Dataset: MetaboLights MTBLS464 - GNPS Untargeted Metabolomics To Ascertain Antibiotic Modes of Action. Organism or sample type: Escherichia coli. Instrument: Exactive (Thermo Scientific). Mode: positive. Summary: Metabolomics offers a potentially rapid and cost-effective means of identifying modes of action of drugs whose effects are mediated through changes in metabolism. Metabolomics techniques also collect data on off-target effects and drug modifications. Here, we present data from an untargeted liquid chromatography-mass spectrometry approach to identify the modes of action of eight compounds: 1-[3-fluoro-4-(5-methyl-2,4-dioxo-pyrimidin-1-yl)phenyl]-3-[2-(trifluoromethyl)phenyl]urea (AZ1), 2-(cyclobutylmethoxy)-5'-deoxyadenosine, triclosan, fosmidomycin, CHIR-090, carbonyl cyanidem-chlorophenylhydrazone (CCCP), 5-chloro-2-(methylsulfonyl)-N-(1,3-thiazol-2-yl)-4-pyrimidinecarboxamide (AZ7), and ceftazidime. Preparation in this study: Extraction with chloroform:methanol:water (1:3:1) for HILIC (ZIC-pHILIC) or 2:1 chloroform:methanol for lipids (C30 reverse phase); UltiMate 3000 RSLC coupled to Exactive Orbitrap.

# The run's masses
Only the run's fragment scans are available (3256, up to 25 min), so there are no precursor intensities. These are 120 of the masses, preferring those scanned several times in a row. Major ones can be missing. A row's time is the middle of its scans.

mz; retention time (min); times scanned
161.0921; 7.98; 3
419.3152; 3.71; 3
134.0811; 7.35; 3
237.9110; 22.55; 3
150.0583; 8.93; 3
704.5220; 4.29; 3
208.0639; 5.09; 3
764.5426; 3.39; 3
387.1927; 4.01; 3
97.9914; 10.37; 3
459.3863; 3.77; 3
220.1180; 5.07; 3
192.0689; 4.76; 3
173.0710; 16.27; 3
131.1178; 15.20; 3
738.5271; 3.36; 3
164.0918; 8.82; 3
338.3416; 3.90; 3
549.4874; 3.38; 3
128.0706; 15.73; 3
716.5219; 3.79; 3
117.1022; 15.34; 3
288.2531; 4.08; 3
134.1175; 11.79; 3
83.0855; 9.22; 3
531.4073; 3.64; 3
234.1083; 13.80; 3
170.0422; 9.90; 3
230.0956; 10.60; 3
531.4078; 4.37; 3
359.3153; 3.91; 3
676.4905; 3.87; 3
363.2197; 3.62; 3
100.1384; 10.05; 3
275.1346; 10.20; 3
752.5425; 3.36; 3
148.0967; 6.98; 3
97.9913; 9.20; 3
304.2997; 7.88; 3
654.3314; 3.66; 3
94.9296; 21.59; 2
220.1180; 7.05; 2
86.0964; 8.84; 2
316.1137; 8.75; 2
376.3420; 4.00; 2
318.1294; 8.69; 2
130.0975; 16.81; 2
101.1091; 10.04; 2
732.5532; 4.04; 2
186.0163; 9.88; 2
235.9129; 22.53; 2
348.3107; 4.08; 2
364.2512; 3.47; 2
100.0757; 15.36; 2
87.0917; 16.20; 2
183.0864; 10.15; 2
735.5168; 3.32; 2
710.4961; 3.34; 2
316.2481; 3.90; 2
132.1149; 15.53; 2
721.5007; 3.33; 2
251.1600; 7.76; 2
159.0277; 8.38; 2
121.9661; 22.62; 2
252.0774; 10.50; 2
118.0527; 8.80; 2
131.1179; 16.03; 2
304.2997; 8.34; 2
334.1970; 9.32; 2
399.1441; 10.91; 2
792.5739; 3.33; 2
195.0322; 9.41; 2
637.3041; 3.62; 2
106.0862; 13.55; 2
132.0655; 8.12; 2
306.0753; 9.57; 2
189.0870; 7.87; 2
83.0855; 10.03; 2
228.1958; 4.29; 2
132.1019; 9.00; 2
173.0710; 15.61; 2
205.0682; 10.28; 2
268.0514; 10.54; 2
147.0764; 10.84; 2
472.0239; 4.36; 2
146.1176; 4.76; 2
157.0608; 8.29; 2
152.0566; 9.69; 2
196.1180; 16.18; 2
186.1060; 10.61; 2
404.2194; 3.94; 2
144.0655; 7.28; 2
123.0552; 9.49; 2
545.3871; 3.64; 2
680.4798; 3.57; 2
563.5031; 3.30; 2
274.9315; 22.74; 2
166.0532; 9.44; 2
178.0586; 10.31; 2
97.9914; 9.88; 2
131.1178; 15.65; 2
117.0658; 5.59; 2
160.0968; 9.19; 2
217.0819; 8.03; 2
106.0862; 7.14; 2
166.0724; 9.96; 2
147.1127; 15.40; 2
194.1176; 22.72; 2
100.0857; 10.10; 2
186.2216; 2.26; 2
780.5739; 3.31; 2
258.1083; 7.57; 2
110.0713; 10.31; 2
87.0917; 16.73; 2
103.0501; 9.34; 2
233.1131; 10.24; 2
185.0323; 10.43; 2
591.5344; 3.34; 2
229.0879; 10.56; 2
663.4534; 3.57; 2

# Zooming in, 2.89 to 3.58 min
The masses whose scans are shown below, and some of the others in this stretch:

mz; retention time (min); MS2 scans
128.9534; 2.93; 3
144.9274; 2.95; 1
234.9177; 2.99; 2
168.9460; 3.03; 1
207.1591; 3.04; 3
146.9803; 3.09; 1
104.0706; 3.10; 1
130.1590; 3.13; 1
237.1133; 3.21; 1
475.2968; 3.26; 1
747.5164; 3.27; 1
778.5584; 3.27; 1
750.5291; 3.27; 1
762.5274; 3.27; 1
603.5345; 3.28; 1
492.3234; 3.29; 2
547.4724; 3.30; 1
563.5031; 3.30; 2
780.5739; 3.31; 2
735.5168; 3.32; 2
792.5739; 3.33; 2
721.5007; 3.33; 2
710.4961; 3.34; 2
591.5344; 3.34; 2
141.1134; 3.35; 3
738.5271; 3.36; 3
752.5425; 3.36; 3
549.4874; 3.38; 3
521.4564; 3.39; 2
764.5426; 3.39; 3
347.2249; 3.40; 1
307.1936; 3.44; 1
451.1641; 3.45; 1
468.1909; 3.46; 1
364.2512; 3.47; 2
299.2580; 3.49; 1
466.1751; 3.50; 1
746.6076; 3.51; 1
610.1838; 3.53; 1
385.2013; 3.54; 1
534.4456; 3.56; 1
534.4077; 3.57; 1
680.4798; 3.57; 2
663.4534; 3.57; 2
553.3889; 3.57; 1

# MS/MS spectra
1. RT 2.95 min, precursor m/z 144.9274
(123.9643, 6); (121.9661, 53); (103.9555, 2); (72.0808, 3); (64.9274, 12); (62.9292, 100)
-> Reads as inorganic or metal-containing ion.

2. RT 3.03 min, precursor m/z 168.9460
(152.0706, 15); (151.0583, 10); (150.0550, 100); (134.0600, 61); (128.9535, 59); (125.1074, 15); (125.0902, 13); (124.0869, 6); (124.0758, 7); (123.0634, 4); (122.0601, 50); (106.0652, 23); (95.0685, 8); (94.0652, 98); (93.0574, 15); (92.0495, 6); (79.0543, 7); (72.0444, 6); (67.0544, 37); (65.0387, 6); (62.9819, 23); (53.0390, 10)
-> Not annotated.

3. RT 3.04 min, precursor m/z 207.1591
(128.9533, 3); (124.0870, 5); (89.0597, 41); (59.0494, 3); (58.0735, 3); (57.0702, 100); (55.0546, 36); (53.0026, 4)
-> Assigned product ions: 89.0597 C4H9O2+, 57.0702 C4H9+. Tentatively Triethylene glycol monobutyl ether, CCCCOCCOCCOCCO or a related isomer (C10H22O4, [M+H]+). Likely class: Organooxygen compounds.
Chance of each structure for C10H22O4 [M+H]+: Triethylene glycol monobutyl ether, CCCCOCCOCCOCCO (38%) | other (62%)

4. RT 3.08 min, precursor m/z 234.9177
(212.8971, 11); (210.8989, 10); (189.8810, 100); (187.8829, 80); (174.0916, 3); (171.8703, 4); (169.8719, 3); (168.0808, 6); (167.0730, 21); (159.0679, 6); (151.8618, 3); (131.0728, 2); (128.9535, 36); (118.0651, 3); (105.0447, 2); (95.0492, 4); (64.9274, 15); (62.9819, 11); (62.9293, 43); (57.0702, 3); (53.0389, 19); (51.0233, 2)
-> Reads as inorganic or metal-containing ion.

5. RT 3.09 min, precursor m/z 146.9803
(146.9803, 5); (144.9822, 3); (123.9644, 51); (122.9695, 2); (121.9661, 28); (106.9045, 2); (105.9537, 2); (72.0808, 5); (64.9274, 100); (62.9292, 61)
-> Reads as inorganic or metal-containing ion.

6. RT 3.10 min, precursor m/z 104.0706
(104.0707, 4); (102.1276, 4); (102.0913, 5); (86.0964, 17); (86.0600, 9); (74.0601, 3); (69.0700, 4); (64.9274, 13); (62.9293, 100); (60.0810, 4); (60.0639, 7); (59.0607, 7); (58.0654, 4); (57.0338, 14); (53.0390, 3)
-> Fragments: 86.0600 C4H8NO+, 57.0338 C3H5O+. The ion is C4H10NO2+. Much of the strong signal is not assigned to this ion.

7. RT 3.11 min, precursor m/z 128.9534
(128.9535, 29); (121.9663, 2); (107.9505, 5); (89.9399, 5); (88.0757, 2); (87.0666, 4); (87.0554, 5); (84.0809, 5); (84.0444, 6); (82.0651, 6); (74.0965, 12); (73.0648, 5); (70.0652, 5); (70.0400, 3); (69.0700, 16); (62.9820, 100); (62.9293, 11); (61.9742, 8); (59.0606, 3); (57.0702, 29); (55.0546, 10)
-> Unassigned.

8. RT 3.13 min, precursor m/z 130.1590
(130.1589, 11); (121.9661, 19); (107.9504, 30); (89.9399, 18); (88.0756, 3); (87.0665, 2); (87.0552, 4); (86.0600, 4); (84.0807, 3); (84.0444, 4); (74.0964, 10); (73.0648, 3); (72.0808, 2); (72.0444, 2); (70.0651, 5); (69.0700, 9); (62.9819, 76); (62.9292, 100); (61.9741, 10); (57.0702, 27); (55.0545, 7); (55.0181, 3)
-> Assigned ions: 74.0964 C4H12N+, 69.0700 C5H9+, 57.0702 C4H9+, 55.0545 C4H7+. Best ion formula, uncertain: C8H20N+. Much of the strong signal is not assigned to this ion.

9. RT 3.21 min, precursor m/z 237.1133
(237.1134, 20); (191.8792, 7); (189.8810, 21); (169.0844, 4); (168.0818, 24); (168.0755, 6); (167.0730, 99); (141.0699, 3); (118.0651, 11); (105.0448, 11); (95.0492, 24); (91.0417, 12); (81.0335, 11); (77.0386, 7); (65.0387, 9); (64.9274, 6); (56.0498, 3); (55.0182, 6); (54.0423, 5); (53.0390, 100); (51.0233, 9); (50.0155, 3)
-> Ranked ion formulas (unconfirmed): C14H13N4+ 0.82. The first would be C14H12N4 as [M+H]+. Low-mass fragments fit 105.0448 C6H5N2+, 65.0387 C5H5+, 53.0390 C4H5+.

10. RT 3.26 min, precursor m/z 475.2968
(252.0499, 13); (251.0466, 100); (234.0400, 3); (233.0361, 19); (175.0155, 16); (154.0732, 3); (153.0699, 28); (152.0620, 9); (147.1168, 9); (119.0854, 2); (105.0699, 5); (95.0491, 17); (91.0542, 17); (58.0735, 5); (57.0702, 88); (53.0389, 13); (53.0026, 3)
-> Fragment formulas: 251.0466 C12H12O4P+, 233.0361 C12H10O3P+, 153.0699 C12H9+, 95.0491 C6H7O+, 91.0542 C7H7+, 57.0702 C4H9+. Best ion formula, uncertain: C28H44O4P+.

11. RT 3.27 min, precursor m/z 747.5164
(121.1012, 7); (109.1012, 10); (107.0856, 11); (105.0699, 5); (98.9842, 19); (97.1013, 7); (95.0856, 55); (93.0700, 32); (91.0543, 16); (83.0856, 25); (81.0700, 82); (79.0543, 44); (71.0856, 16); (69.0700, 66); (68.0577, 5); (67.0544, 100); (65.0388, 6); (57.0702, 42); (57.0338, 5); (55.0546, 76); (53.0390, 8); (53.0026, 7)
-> Ranked ion formulas (unconfirmed): C40H76O10P+ 0.86; C42H71N2O9+ 0.10. The first would be C40H75O10P as [M+H]+. Low-mass fragments fit 95.0856 C7H11+, 81.0700 C6H9+, 69.0700 C5H9+, 67.0544 C5H7+, 55.0546 C4H7+.

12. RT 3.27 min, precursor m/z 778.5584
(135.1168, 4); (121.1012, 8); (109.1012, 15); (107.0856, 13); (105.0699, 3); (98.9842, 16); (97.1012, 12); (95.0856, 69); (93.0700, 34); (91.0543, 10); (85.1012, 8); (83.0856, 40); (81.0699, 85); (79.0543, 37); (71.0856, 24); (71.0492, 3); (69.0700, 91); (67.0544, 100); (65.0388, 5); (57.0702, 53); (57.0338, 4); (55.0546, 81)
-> Low-mass fragments fit 95.0856 C7H11+, 81.0699 C6H9+, 69.0700 C5H9+, 67.0544 C5H7+, 55.0546 C4H7+.

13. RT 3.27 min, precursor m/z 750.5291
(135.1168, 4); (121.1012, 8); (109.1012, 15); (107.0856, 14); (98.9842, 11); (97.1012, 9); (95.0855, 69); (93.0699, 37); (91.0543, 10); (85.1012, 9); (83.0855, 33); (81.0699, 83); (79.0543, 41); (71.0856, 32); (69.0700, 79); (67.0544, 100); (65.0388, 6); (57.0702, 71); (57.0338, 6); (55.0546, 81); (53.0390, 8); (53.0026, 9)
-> Ranked ion formulas (unconfirmed): C39H77NO10P+ 0.39; C46H72NO7+ 0.19. Low-mass fragments fit 81.0699 C6H9+, 69.0700 C5H9+, 67.0544 C5H7+, 57.0702 C4H9+, 55.0546 C4H7+.

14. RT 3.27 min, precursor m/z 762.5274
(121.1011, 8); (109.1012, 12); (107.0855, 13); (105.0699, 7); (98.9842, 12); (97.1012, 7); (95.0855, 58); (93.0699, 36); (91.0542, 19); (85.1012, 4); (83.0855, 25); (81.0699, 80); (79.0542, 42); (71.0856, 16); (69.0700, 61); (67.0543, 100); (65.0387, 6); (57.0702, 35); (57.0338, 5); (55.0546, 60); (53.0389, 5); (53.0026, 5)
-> Assigned ions: 81.0699 C6H9+, 67.0543 C5H7+. Best ion formula, uncertain: C40H77NO10P+.

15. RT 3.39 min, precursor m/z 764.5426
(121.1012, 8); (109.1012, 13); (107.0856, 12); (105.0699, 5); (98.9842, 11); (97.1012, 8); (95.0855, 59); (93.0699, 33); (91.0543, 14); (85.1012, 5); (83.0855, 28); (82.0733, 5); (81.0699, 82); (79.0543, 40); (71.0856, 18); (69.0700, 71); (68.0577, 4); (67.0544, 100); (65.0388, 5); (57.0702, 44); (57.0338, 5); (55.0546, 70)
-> Low-mass fragments fit 95.0855 C7H11+, 81.0699 C6H9+, 69.0700 C5H9+, 67.0544 C5H7+, 55.0546 C4H7+.

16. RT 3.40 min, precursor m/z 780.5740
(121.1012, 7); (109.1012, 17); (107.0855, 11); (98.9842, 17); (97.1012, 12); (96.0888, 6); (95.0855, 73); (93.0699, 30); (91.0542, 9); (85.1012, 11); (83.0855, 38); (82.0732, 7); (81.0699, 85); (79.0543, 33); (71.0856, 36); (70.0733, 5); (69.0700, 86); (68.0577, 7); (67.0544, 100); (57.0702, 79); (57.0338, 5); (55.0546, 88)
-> Low-mass fragments fit 81.0699 C6H9+, 69.0700 C5H9+, 67.0544 C5H7+, 57.0702 C4H9+, 55.0546 C4H7+.

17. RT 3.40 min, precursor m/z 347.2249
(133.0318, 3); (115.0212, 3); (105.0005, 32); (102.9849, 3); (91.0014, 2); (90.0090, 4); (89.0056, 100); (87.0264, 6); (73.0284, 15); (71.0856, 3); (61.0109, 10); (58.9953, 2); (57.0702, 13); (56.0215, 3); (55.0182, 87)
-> Fragment formulas: 105.0005 C3H5O2S+, 89.0056 C3H5OS+, 73.0284 C3H5O2+, 55.0182 C3H3O+. Tentatively 3-(3-dodecoxy-3-oxopropyl)sulfanylpropanoic acid, CCCCCCCCCCCCOC(=O)CCSCCC(=O)O or a related isomer (C18H34O4S, [M+H]+).

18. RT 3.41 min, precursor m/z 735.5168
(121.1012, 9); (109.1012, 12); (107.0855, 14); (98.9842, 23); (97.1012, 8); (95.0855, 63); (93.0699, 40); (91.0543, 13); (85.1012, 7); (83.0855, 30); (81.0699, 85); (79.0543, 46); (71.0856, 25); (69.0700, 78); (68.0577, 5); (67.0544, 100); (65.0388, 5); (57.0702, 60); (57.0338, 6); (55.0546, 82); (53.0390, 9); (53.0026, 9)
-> Ranked ion formulas (unconfirmed): C39H76O10P+ 0.89. The first would be C39H75O10P as [M+H]+. If C39H76O10P+: assigned product ions: 81.0699 C6H9+, 69.0700 C5H9+, 67.0544 C5H7+, 55.0546 C4H7+.

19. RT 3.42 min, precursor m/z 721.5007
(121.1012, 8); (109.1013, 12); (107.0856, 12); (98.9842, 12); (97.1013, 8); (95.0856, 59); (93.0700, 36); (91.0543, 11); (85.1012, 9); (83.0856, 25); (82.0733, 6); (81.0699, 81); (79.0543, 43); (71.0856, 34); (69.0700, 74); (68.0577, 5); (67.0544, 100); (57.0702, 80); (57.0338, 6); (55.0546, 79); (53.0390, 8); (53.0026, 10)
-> Ranked ion formulas (unconfirmed): C38H74O10P+ 0.87. The first would be C38H73O10P as [M+H]+. If C38H74O10P+: fragments: 81.0699 C6H9+, 67.0544 C5H7+, 57.0702 C4H9+, 55.0546 C4H7+.

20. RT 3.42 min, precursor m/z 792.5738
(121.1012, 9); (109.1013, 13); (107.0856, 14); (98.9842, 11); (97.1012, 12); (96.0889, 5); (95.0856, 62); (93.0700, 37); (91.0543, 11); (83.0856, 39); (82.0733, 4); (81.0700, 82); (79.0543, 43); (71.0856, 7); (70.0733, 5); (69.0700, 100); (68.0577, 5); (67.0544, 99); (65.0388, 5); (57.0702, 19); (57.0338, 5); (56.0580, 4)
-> Fragments: 95.0856 C7H11+, 81.0700 C6H9+, 69.0700 C5H9+, 67.0544 C5H7+. Best ion formula, uncertain: C42H83NO10P+.

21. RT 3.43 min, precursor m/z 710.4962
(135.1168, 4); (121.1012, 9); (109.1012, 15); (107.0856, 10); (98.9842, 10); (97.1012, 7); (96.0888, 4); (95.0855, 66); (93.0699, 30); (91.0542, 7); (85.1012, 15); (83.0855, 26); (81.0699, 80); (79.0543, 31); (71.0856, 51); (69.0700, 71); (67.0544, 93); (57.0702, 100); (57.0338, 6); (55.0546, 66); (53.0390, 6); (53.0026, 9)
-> Ranked ion formulas (unconfirmed): C36H73NO10P+ 0.60. If C36H73NO10P+: assigned product ions: 81.0699 C6H9+, 67.0544 C5H7+, 57.0702 C4H9+.

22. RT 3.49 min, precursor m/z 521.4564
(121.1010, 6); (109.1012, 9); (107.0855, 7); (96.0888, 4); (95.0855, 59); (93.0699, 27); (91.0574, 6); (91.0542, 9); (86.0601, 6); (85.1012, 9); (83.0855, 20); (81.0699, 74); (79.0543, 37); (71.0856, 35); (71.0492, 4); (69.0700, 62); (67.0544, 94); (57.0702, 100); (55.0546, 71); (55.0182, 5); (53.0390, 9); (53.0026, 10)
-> Likely formula C33H62O5 ([M+H-H2O]+, ion C33H61O4+). Likely class: Glycerolipids.

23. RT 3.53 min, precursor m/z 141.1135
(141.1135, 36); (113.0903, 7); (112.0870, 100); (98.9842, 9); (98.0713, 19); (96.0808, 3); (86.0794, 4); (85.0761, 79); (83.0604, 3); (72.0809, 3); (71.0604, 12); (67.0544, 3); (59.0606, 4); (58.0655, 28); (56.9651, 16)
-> Fragment formulas: 112.0870 C5H10N3+, 98.0713 C4H8N3+, 85.0761 C4H9N2+, 71.0604 C3H7N2+, 58.0655 C3H8N+. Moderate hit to Methenamine, C1N2CN3CN1CN(C2)C3; C6H12N4 as [M+H]+. The formula is firmer than the structure. Compound class: Organoheterocyclic compounds > Triazinanes.

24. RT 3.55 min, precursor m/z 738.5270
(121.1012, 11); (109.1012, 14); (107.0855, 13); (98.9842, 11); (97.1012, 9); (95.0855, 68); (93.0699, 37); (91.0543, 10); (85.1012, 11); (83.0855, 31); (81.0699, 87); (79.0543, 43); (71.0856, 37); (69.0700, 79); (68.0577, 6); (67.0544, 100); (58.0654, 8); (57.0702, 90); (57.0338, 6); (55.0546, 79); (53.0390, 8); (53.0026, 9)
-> Fragments: 67.0544 C5H7+, 57.0702 C4H9+. Best ion formula, uncertain: C38H77NO10P+.

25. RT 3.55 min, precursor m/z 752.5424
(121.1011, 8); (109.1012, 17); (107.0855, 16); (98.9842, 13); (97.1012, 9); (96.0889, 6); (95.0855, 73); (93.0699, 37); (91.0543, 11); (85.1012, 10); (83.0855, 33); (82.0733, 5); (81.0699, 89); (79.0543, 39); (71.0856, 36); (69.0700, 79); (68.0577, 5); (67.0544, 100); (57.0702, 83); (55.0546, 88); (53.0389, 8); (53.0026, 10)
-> Ranked ion formulas (unconfirmed): C39H79NO10P+ 0.55. The first would be C39H78NO10P as [M+H]+. If C39H79NO10P+: assigned product ions: 81.0699 C6H9+, 67.0544 C5H7+.

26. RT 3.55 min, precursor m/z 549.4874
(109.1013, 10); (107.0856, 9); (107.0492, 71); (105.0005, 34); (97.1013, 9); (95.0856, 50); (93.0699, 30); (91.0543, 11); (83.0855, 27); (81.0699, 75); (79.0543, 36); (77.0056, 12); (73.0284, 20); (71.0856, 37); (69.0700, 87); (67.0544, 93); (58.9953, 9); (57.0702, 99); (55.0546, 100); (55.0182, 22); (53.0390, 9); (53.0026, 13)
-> Fragment formulas: 57.0702 C4H9+, 55.0546 C4H7+. Likely formula C35H66O5 ([M+H-H2O]+, ion C35H65O4+). Likely class: Glycerolipids.

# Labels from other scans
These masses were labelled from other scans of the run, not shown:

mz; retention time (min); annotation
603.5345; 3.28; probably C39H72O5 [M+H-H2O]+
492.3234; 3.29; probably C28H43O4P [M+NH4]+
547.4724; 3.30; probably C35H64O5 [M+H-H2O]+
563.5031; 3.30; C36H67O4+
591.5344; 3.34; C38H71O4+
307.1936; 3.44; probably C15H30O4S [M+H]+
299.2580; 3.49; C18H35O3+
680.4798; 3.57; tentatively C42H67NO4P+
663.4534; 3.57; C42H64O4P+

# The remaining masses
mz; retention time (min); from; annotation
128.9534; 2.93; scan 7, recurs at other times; unknown (perhaps background, or a peak's tail)
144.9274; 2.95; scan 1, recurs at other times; probably an inorganic or metal-containing ion (perhaps background, or a peak's tail)
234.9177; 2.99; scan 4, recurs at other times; probably an inorganic or metal-containing ion (perhaps background, or a peak's tail)
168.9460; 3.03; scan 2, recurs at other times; unknown (perhaps background, or a peak's tail)
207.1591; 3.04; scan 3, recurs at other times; tentatively Triethylene glycol monobutyl ether or an isomer, C10H22O4 [M+H]+, usually a lab contaminant (perhaps background, or a peak's tail)
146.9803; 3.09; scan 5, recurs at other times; probably an inorganic or metal-containing ion (perhaps background, or a peak's tail)
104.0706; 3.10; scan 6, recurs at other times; probably C4H10NO2+ (the spectrum may be mixed) (perhaps background, or a peak's tail)
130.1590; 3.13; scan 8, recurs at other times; tentatively C8H20N+ (the spectrum may be mixed) (perhaps background, or a peak's tail)
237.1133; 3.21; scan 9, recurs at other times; unknown (perhaps background, or a peak's tail)
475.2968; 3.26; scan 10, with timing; probably [M+H]+ of the molecule that gives 492.3234 (C28H43O4P)
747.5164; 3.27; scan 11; unknown
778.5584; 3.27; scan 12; unknown
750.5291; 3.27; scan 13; unknown
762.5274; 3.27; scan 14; tentatively C40H77NO10P+
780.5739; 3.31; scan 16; unknown
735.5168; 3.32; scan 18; unknown
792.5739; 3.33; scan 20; tentatively C42H83NO10P+
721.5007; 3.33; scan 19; unknown
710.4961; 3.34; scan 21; unknown
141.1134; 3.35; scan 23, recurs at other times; tentatively Methenamine or an isomer, C6H12N4 [M+H]+, usually a lab contaminant (perhaps background, or a peak's tail)
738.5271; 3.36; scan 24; tentatively C38H77NO10P+
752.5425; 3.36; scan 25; unknown
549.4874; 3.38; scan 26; probably C35H66O5 [M+H-H2O]+
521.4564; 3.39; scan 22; probably C33H62O5 [M+H-H2O]+
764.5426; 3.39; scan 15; unknown
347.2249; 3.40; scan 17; tentatively 3-(3-dodecoxy-3-oxopropyl)sulfanylpropanoic acid or an isomer, C18H34O4S [M+H]+, usually a lab contaminant
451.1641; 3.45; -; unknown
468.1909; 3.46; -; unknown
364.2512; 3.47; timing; probably [M+NH4]+ of the molecule that gives 347.2249 (C18H34O4S), usually a lab contaminant
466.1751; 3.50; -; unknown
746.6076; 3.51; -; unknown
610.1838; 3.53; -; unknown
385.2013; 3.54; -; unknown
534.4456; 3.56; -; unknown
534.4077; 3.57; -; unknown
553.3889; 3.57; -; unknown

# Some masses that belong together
- At 3.29 min, 2 masses probably come from one molecule, C28H43O4P: 492.3234 [M+NH4]+ and 475.2968 [M+H]+.
- At 3.40 min, 2 masses probably come from one molecule, tentatively 3-(3-dodecoxy-3-oxopropyl)sulfanylpropanoic acid or an isomer (C18H34O4S), usually a lab contaminant: 347.2249 [M+H]+ and 364.2512 [M+NH4]+.